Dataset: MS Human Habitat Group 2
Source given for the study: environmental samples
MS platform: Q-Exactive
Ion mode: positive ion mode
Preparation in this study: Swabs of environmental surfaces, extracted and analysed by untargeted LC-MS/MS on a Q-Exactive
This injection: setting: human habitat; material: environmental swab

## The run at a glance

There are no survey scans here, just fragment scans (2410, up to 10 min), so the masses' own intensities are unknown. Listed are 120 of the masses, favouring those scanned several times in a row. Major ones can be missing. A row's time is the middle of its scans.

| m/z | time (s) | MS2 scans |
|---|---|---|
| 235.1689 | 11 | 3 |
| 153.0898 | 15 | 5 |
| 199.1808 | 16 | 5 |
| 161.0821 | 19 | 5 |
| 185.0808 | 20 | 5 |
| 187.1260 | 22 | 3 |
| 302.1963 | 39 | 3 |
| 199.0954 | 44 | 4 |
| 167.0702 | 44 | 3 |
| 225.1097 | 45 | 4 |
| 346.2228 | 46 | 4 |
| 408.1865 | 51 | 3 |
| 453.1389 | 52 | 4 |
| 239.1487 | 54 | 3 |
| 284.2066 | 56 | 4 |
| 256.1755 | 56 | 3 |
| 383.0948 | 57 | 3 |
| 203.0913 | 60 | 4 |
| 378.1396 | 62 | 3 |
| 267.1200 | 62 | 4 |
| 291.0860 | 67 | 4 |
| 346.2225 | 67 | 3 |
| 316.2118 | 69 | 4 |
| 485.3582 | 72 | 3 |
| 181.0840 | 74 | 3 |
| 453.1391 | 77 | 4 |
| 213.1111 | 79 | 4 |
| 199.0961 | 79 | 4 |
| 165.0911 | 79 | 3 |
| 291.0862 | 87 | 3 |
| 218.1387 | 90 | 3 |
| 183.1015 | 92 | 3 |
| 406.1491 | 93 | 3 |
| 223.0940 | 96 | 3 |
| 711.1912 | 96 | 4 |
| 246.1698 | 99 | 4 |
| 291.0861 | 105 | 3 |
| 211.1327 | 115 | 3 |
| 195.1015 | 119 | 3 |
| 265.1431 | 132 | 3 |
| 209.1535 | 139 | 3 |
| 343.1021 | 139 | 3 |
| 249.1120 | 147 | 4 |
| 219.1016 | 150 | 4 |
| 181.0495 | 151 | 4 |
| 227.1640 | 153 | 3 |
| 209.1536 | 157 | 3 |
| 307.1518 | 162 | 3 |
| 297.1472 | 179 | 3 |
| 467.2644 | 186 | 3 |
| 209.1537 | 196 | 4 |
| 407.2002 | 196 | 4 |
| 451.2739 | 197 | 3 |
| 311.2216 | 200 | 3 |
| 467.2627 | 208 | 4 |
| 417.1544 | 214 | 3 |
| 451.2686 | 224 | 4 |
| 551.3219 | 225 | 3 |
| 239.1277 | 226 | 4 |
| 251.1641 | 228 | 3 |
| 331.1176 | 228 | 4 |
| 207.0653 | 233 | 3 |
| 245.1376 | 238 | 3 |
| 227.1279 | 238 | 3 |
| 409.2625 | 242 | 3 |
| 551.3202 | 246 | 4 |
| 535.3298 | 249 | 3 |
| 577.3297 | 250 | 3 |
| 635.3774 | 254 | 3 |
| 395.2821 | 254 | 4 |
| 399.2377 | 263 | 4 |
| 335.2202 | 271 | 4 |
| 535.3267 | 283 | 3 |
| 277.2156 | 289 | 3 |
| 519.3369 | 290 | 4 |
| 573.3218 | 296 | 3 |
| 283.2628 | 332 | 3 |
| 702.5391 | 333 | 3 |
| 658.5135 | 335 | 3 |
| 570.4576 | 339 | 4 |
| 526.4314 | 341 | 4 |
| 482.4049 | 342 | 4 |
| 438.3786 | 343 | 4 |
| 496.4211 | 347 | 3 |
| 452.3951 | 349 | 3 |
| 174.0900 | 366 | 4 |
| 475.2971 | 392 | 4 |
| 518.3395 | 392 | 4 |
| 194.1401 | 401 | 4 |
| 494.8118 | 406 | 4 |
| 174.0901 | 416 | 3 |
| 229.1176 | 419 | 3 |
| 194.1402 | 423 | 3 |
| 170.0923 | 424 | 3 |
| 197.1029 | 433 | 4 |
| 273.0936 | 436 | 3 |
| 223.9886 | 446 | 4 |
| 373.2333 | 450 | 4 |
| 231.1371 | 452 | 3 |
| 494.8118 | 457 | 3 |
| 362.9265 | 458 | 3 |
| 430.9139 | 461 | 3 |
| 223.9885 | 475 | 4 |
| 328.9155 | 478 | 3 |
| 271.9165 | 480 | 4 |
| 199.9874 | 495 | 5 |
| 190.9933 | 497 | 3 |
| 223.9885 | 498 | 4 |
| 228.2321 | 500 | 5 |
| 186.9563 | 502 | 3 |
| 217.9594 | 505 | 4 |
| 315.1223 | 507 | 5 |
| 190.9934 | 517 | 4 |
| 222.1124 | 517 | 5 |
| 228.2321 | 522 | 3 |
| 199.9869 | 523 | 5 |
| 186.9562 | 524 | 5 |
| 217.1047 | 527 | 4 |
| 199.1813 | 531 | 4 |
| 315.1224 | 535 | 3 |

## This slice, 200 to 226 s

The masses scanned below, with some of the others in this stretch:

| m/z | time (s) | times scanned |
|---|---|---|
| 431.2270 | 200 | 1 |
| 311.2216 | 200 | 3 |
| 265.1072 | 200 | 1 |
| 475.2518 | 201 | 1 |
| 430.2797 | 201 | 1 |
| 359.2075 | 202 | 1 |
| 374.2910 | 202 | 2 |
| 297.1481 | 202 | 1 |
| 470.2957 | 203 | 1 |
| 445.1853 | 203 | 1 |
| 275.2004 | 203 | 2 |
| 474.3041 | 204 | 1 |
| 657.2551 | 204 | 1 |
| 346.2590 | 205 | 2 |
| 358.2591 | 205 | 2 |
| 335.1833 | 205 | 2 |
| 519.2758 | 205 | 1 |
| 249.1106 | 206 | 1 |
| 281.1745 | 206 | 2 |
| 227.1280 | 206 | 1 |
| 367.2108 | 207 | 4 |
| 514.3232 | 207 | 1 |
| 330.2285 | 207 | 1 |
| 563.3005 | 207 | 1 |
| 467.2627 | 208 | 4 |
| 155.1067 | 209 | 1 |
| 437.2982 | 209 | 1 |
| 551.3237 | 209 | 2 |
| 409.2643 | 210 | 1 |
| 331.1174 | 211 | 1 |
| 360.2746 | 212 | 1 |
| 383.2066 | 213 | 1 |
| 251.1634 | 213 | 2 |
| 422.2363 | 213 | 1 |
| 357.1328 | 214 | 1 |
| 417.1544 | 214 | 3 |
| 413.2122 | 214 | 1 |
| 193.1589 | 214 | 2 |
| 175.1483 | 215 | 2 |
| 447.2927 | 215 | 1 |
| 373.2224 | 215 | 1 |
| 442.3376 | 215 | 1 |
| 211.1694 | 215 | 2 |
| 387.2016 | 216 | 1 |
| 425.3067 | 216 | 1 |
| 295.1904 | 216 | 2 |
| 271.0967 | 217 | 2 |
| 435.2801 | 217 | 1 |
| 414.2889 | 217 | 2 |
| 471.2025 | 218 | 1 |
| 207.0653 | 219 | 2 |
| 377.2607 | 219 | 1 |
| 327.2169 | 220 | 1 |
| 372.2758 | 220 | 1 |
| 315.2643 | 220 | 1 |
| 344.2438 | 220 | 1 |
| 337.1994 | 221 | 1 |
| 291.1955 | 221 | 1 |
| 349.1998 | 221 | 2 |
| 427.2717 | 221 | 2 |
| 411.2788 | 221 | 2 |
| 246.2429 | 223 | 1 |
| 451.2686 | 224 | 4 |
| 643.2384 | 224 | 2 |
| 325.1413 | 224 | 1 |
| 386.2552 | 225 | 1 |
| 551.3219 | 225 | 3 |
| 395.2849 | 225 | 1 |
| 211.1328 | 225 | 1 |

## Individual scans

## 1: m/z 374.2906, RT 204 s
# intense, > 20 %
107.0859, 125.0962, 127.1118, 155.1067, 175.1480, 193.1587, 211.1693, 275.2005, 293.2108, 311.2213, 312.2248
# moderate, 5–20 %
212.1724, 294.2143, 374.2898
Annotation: Ion formula probably C20H40NO5+. This spectrum alone may not be enough to confirm it.
Annotated peaks: 107.0859: C8H11+ | 127.1118: C8H15O+ | 155.1067: C9H15O2+ | 175.1480: C13H19+ | 193.1587: C13H21O+ | 211.1693: C13H23O2+ | 275.2005: C18H27O2+ | 293.2108: C18H29O3+ | 311.2213: C18H31O4+ | 374.2898: C20H40NO5+ precursor

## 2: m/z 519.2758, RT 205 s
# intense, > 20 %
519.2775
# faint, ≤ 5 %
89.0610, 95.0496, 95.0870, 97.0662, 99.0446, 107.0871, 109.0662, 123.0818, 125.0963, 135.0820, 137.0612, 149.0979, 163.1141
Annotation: Ion formula probably C23H44NaO11+. This ion alone may not settle the call.

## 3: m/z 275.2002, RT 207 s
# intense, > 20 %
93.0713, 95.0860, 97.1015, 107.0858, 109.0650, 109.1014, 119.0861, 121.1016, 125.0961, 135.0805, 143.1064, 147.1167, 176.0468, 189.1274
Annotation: Candidate ion formulas, none certain: C18H27O2+ 0.89. If C18H27O2+: fragments: 189.1274 C13H17O+, 147.1167 C11H15+, 143.1064 C8H15O2+, 119.0861 C9H11+, 109.1014 C8H13+, 109.0650 C7H9O+, 107.0858 C8H11+, 97.1015 C7H13+, 95.0860 C7H11+. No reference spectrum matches. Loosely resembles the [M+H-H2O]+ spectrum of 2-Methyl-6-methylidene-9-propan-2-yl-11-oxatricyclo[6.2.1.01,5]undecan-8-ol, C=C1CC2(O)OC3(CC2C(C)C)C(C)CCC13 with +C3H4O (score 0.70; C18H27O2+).

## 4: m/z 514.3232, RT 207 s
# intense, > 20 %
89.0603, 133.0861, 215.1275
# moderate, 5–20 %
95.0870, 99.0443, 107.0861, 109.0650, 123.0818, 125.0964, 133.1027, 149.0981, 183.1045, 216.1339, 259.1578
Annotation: Likely formula C23H44O11 ([M+NH4]+, ion C23H48NO11+). A better scan would help confirm this.
Annotated peaks: 89.0603: C4H9O2+ | 99.0443: C5H7O2+ | 107.0861: C8H11+ | 109.0650: C7H9O+ | 133.0861: C6H13O3+ | 183.1045: C13H13N+• | 215.1275: C11H19O4+ | 259.1578: C16H21NO2+•

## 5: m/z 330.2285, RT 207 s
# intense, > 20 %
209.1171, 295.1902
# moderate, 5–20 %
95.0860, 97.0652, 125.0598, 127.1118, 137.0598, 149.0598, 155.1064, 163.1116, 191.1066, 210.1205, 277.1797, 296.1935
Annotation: Likely formula C17H28O5 ([M+NH4]+, ion C17H32NO5+). Some main peaks are unassigned, so the spectrum may be mixed.

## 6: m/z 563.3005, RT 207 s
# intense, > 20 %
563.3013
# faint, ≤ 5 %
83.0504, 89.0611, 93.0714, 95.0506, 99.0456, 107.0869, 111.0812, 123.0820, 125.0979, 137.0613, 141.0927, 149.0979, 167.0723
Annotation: Fragments with one fitting formula: 111.0812 C7H11O+. No formula scored well. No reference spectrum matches.

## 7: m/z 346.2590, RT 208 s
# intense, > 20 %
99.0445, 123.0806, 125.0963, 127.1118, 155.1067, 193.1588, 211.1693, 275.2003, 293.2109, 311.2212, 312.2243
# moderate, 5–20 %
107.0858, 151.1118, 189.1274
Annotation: Likely formula C18H32O5 ([M+NH4]+, ion C18H36NO5+).
Annotated peaks: 99.0445: C5H7O2+ | 107.0858: C8H11+ | 127.1118: C8H15O+ | 151.1118: C10H15O+ | 155.1067: C9H15O2+ | 189.1274: C13H17O+ | 211.1693: C13H23O2+ | 275.2003: C18H27O2+ | 293.2109: C18H29O3+ | 311.2212: C18H31O4+

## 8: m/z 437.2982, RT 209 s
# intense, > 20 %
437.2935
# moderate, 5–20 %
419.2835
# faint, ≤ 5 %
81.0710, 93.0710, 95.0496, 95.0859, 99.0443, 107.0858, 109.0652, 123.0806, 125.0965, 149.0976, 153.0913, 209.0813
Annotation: Fragments with one fitting formula: 109.0652 C7H9O+, 107.0858 C8H11+, 99.0443 C5H7O2+, 95.0859 C7H11+, 95.0496 C6H7O+. No formula scored well. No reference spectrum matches.

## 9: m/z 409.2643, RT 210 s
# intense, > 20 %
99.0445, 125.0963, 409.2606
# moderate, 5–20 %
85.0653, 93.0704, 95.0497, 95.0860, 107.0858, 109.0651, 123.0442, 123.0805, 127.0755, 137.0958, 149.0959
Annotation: Fragments with one fitting formula: 123.0442 C7H7O2+, 109.0651 C7H9O+, 107.0858 C8H11+, 99.0445 C5H7O2+, 95.0860 C7H11+, 95.0497 C6H7O+, 93.0704 C7H9+, 85.0653 C5H9O+. No formula scored well. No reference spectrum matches.

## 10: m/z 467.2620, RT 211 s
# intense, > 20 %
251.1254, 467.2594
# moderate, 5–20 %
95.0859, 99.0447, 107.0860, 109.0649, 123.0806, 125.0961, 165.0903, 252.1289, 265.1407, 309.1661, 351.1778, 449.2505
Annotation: Fragments with one fitting formula: 109.0649 C7H9O+, 107.0860 C8H11+, 99.0447 C5H7O2+, 95.0859 C7H11+. No formula scored well. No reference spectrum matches.

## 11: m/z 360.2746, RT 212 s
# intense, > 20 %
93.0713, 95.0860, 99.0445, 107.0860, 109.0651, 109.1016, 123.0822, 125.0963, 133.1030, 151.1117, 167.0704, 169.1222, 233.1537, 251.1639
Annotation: Ion formula probably C19H38NO5+. This spectrum alone may not be enough to confirm it.
Annotated peaks: 95.0860: C7H11+ | 99.0445: C5H7O2+ | 107.0860: C8H11+ | 109.0651: C7H9O+ | 109.1016: C8H13+ | 151.1117: C10H15O+ | 167.0704: C9H11O3+ | 169.1222: C10H17O2+

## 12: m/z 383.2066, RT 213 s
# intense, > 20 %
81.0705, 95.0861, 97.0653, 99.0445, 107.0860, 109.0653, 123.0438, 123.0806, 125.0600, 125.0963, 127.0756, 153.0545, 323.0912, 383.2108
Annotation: Fragments with one fitting formula: 127.0756 C7H11O2+, 125.0600 C7H9O2+, 109.0653 C7H9O+, 107.0860 C8H11+, 99.0445 C5H7O2+, 97.0653 C6H9O+, 95.0861 C7H11+, 81.0705 C6H9+. No formula scored well. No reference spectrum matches.

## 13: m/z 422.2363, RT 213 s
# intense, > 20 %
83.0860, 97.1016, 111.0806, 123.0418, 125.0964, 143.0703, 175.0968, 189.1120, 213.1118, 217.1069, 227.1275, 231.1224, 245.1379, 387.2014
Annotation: Ion formula probably C19H36NO9+.
Annotated peaks: 83.0860: C6H11+ | 97.1016: C7H13+ | 111.0806: C7H11O+ | 143.0703: C7H11O3+ | 175.0968: C8H15O4+ | 189.1120: C9H17O4+ | 213.1118: C11H17O4+ | 217.1069: C10H17O5+ | 227.1275: C12H19O4+ | 231.1224: C11H19O5+ | 245.1379: C12H21O5+ | 387.2014: C19H31O8+

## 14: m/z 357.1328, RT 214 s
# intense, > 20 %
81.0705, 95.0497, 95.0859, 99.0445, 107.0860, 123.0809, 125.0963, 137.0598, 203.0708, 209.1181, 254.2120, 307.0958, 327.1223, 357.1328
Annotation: Ion formula C20H21O6+; adduct and structure open. A better scan would help confirm this.
Annotated peaks: 81.0705: C6H9+ | 95.0497: C6H7O+ | 95.0859: C7H11+ | 99.0445: C5H7O2+ | 107.0860: C8H11+ | 137.0598: C8H9O2+ | 203.0708: C12H11O3+ | 209.1181: C12H17O3+ | 307.0958: C19H15O4+ | 327.1223: C19H19O5+ | 357.1328: C20H21O6+ precursor

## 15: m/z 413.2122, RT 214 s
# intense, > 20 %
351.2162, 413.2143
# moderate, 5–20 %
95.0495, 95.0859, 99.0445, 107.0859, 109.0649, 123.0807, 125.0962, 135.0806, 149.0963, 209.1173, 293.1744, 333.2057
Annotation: Fragments with one fitting formula: 149.0963 C10H13O+, 109.0649 C7H9O+, 107.0859 C8H11+, 99.0445 C5H7O2+, 95.0859 C7H11+, 95.0495 C6H7O+. No formula scored well. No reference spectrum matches.

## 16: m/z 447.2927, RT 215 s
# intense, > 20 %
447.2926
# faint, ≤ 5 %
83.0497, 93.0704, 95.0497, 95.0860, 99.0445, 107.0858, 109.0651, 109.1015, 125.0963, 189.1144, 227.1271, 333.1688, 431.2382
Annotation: Ion formula C21H44NaO8+; adduct and structure open. This ion alone may not settle the call.

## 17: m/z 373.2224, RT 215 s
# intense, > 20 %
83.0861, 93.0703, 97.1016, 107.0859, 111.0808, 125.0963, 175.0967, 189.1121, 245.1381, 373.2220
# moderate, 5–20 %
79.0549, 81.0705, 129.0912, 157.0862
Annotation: Ion formula probably C19H33O7+. This ion alone may not settle the call.
Annotated peaks: 79.0549: C6H7+ | 81.0705: C6H9+ | 83.0861: C6H11+ | 93.0703: C7H9+ | 97.1016: C7H13+ | 107.0859: C8H11+ | 111.0808: C7H11O+ | 129.0912: C7H13O2+ | 157.0862: C8H13O3+ | 175.0967: C8H15O4+ | 189.1121: C9H17O4+ | 245.1381: C12H21O5+ | 373.2220: C19H33O7+ precursor

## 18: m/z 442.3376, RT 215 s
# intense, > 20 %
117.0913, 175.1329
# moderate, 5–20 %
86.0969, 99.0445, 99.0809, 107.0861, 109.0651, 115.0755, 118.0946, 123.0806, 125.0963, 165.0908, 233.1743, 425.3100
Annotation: Likely PPG (7), CC(O)COC(C)COC(C)COC(C)COC(C)COC(C)COC(C)CO or a close isomer (C21H44O8, [M+NH4]+). Likely class: Organooxygen compounds.
Candidates for C21H44O8 [M+NH4]+, with the chance of each: PPG (7), CC(O)COC(C)COC(C)COC(C)COC(C)COC(C)COC(C)CO: 0.44 | OCCCOCCCOCCCOCCCOCCCOCCCOCCCO: 0.10 | CC(O)COCC(C)OCC(C)OCC(C)OCC(C)OCC(C)OCC(C)O: 0.07 | other: 0.39
Annotated peaks: 99.0445: C5H7O2+ | 99.0809: C6H11O+ | 107.0861: C8H11+ | 109.0651: C7H9O+ | 115.0755: C6H11O2+ | 117.0913: C6H13O2+ | 165.0908: C10H13O2+ | 175.1329: C9H19O3+ | 233.1743: C12H25O4+ | 425.3100: C21H45O8+

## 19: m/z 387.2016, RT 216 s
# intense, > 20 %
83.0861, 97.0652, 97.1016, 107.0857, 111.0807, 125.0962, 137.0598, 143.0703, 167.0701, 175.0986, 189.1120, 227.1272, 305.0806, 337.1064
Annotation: Candidate ion formulas, none certain: C19H31O8+ 0.80. If C19H31O8+: assigned ions: 227.1272 C12H19O4+, 189.1120 C9H17O4+, 167.0701 C9H11O3+, 143.0703 C7H11O3+, 137.0598 C8H9O2+, 111.0807 C7H11O+, 107.0857 C8H11+, 97.1016 C7H13+, 97.0652 C6H9O+, 83.0861 C6H11+. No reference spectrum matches.

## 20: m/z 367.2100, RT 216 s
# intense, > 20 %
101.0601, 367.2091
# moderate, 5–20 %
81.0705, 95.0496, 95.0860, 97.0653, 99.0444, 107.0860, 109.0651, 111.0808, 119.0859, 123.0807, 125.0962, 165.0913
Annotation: Fragments with one fitting formula: 119.0859 C9H11+, 111.0808 C7H11O+, 109.0651 C7H9O+, 107.0860 C8H11+, 101.0601 C5H9O2+, 99.0444 C5H7O2+, 97.0653 C6H9O+, 95.0860 C7H11+, 95.0496 C6H7O+, 81.0705 C6H9+. Candidate ion formulas, none certain: C20H31O6+ 0.17. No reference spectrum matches.

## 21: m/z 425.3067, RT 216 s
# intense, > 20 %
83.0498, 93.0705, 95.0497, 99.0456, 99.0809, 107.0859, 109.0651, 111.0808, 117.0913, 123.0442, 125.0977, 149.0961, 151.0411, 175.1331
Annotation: Fragments with one fitting formula: 123.0442 C7H7O2+, 117.0913 C6H13O2+, 111.0808 C7H11O+, 109.0651 C7H9O+, 107.0859 C8H11+, 99.0809 C6H11O+, 95.0497 C6H7O+, 93.0705 C7H9+, 83.0498 C5H7O+. No formula scored well. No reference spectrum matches.

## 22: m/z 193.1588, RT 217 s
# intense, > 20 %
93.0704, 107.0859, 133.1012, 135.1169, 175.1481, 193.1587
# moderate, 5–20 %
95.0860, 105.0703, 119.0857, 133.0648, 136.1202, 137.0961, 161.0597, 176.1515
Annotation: Likely formula C13H20O ([M+H]+, ion C13H21O+).
Candidates for C13H20O [M+H]+, with the chance of each: Ionone, CC(=O)C=CC1C(C)=CCCC1(C)C: 0.10 | 1-(3-methyl-6-prop-1-en-2-ylcyclohex-2-en-1-yl)propan-2-one, C=C(C)C1CCC(C)=CC1CC(C)=O: 0.05 | pseudoionone, CC(=O)C=CC=C(C)CCC=C(C)C: 0.04 | other: 0.81
Annotated peaks: 93.0704: C7H9+ | 95.0860: C7H11+ | 105.0703: C8H9+ | 107.0859: C8H11+ | 119.0857: C9H11+ | 133.1012: C10H13+ | 135.1169: C10H15+ | 137.0961: C9H13O+ | 175.1481: C13H19+ | 193.1587: C13H21O+ precursor

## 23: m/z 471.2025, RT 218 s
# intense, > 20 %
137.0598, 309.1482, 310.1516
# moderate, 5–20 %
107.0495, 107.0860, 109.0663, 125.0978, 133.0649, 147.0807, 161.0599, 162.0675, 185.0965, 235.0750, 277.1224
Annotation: Ion formula probably C26H31O8+.
Annotated peaks: 107.0495: C7H7O+ | 107.0860: C8H11+ | 133.0649: C9H9O+ | 137.0598: C8H9O2+ | 147.0807: C10H11O+ | 161.0599: C10H9O2+ | 162.0675: C10H10O2+• | 185.0965: C13H13O+ | 235.0750: C16H11O2+ | 277.1224: C19H17O2+ | 309.1482: C20H21O3+

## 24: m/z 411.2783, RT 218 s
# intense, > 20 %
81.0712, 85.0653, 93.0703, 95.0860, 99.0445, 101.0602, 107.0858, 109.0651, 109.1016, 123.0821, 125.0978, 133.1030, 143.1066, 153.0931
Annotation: Fragments with one fitting formula: 109.1016 C8H13+, 109.0651 C7H9O+, 107.0858 C8H11+, 101.0602 C5H9O2+, 99.0445 C5H7O2+, 95.0860 C7H11+, 93.0703 C7H9+, 85.0653 C5H9O+. No formula scored well. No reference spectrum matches.

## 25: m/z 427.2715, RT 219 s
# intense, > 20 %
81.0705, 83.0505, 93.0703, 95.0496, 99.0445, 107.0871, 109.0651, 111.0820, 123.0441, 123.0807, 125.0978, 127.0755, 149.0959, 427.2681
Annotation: Fragments with one fitting formula: 127.0755 C7H11O2+, 109.0651 C7H9O+, 99.0445 C5H7O2+, 95.0496 C6H7O+, 93.0703 C7H9+, 81.0705 C6H9+. No formula scored well. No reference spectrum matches.

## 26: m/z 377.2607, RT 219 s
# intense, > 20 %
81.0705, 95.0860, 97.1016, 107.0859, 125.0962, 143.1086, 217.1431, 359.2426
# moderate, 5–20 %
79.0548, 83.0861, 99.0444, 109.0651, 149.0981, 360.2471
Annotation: Fragments with one fitting formula: 109.0651 C7H9O+, 107.0859 C8H11+, 99.0444 C5H7O2+, 97.1016 C7H13+, 95.0860 C7H11+, 83.0861 C6H11+, 81.0705 C6H9+, 79.0548 C6H7+. No formula scored well. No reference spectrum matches.

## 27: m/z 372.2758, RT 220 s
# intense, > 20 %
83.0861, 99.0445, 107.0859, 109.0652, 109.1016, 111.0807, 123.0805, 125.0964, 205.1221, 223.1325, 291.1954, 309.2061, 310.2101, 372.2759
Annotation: Fragments with one fitting formula: 111.0807 C7H11O+, 109.1016 C8H13+, 109.0652 C7H9O+, 107.0859 C8H11+, 99.0445 C5H7O2+, 83.0861 C6H11+. Candidate ion formulas, none certain: C20H38NO5+ 0.29. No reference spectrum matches.

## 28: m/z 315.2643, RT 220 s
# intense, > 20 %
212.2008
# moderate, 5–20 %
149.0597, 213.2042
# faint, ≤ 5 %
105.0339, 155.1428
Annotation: Tentatively 2-[3-(decanoylamino)propyl-dimethylazaniumyl]acetate, CCCCCCCCCC(=O)NCCC[N+](C)(C)CC(=O)[O-] (C17H34N2O3, [M+H]+).
Candidates for C17H34N2O3 [M+H]+, with the chance of each: 2-[3-(decanoylamino)propyl-dimethylazaniumyl]acetate, CCCCCCCCCC(=O)NCCC[N+](C)(C)CC(=O)[O-]: 0.52 | other: 0.48
Annotated peaks: 149.0597: C9H9O2+ | 155.1428: C10H19O+ | 212.2008: C13H26NO+

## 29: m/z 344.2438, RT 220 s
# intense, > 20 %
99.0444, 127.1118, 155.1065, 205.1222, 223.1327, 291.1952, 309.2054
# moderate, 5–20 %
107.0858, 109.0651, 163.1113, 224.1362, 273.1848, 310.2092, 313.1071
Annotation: Likely formula C18H30O5 ([M+NH4]+, ion C18H34NO5+).
Annotated peaks: 99.0444: C5H7O2+ | 107.0858: C8H11+ | 109.0651: C7H9O+ | 127.1118: C8H15O+ | 155.1065: C9H15O2+ | 163.1113: C11H15O+ | 273.1848: C18H25O2+ | 291.1952: C18H27O3+ | 309.2054: C18H29O4+

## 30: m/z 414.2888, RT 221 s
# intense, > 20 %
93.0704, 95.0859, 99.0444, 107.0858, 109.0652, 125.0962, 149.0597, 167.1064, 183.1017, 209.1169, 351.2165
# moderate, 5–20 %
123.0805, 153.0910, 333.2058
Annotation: Fragments with one fitting formula: 109.0652 C7H9O+, 107.0858 C8H11+, 99.0444 C5H7O2+, 95.0859 C7H11+, 93.0704 C7H9+. No formula scored well. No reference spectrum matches.

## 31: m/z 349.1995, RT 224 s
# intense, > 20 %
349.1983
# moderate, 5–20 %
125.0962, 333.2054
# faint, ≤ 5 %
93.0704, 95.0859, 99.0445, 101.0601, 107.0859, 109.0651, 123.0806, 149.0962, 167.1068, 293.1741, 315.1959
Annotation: Elutes with scan 29, and the two masses fit one molecule, C18H30O5, as [M+NH4]+ there and [M+Na]+ here. Without that clue: Fragments with one fitting formula: 109.0651 C7H9O+, 107.0859 C8H11+, 101.0601 C5H9O2+, 99.0445 C5H7O2+, 95.0859 C7H11+, 93.0704 C7H9+. Candidate ion formulas, none certain: C20H29O5+ 0.45. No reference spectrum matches.

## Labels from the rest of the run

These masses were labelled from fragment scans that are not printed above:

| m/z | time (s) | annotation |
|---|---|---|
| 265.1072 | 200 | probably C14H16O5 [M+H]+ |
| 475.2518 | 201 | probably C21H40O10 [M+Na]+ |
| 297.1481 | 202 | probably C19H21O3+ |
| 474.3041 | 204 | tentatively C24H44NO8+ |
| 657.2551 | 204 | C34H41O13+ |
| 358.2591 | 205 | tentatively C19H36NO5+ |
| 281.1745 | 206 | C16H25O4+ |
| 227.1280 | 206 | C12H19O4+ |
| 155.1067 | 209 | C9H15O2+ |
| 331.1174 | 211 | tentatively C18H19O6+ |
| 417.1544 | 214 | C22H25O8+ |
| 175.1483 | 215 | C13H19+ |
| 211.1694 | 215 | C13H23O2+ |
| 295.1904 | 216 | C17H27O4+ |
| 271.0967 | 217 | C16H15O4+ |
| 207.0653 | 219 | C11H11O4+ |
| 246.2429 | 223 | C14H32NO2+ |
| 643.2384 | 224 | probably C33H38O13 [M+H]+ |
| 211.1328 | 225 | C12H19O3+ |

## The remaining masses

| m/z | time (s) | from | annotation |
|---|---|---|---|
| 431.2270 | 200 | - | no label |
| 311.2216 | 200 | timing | probably [M+H-H2O]+ of the molecule that gives 346.2590 (C18H32O5) |
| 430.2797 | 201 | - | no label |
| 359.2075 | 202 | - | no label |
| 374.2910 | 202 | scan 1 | tentatively C20H40NO5+ |
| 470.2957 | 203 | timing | probably [M+NH4]+ of the molecule that gives 475.2518 (C21H40O10) |
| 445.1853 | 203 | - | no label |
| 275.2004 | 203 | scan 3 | no label |
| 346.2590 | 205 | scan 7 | probably C18H32O5 [M+NH4]+ |
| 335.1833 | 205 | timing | probably [M+Na]+ of the molecule that gives 330.2285 (C17H28O5) |
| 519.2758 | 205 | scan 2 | tentatively C23H44NaO11+ |
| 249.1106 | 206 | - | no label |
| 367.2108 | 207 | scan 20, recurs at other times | no label (perhaps background, or a peak's tail) |
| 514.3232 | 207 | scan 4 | probably C23H44O11 [M+NH4]+ |
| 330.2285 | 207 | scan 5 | probably C17H28O5 [M+NH4]+ (the spectrum may be mixed) |
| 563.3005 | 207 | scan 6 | no label |
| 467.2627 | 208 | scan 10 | no label |
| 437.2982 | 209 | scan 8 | no label |
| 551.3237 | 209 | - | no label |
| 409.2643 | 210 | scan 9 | no label |
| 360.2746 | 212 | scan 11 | tentatively C19H38NO5+ |
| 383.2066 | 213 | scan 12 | no label |
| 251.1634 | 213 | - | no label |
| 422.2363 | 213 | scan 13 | tentatively C19H36NO9+ |
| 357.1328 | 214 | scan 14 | probably C20H21O6+ |
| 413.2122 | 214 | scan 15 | no label |
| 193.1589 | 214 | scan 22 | probably C13H20O [M+H]+ |
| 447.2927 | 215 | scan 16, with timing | probably [M+Na]+ of the molecule that gives 442.3376 (likely PPG (7) or an isomer), usually a lab contaminant |
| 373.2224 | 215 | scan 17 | tentatively C19H33O7+ |
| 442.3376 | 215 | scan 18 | likely PPG (7) or an isomer, C21H44O8 [M+NH4]+, usually a lab contaminant |
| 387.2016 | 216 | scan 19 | no label |
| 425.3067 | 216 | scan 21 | no label |
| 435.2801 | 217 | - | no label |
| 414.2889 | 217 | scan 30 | no label |
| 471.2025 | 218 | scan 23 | tentatively C26H31O8+ |
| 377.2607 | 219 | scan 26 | no label |
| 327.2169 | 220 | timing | probably [M+H]+ of the molecule that gives 344.2438 (C18H30O5) |
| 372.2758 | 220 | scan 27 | no label |
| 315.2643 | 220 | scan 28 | tentatively 2-[3-(decanoylamino)propyl-dimethylazaniumyl]acetate, C17H34N2O3 [M+H]+, usually a lab contaminant |
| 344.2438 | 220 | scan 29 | probably C18H30O5 [M+NH4]+ |
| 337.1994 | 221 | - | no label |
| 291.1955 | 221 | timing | probably [M+H-2H2O]+ of the molecule that gives 344.2438 (C18H30O5) |
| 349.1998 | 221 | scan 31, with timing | probably [M+Na]+ of the molecule that gives 344.2438 (C18H30O5) |
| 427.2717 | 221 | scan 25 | no label |
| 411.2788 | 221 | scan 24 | no label |
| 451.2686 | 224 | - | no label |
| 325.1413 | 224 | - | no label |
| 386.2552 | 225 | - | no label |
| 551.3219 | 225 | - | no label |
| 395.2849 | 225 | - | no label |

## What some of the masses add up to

- At 201 s, 2 masses probably come from one molecule, C21H40O10: 475.2518 [M+Na]+ and 470.2957 [M+NH4]+.
- At 205 s, 2 masses probably come from one molecule, C18H32O5: 346.2590 [M+NH4]+ and 311.2216 [M+H-H2O]+.
- At 207 s, 2 masses probably come from one molecule, C17H28O5: 330.2285 [M+NH4]+ and 335.1833 [M+Na]+.
- At 215 s, 2 masses probably come from one molecule, likely PPG (7) or an isomer (C21H44O8), usually a lab contaminant: 442.3376 [M+NH4]+ and 447.2927 [M+Na]+.
- At 220 s, 4 masses probably come from one molecule, C18H30O5: 344.2438 [M+NH4]+, 327.2169 [M+H]+, 349.1998 [M+Na]+ and 291.1955 [M+H-2H2O]+.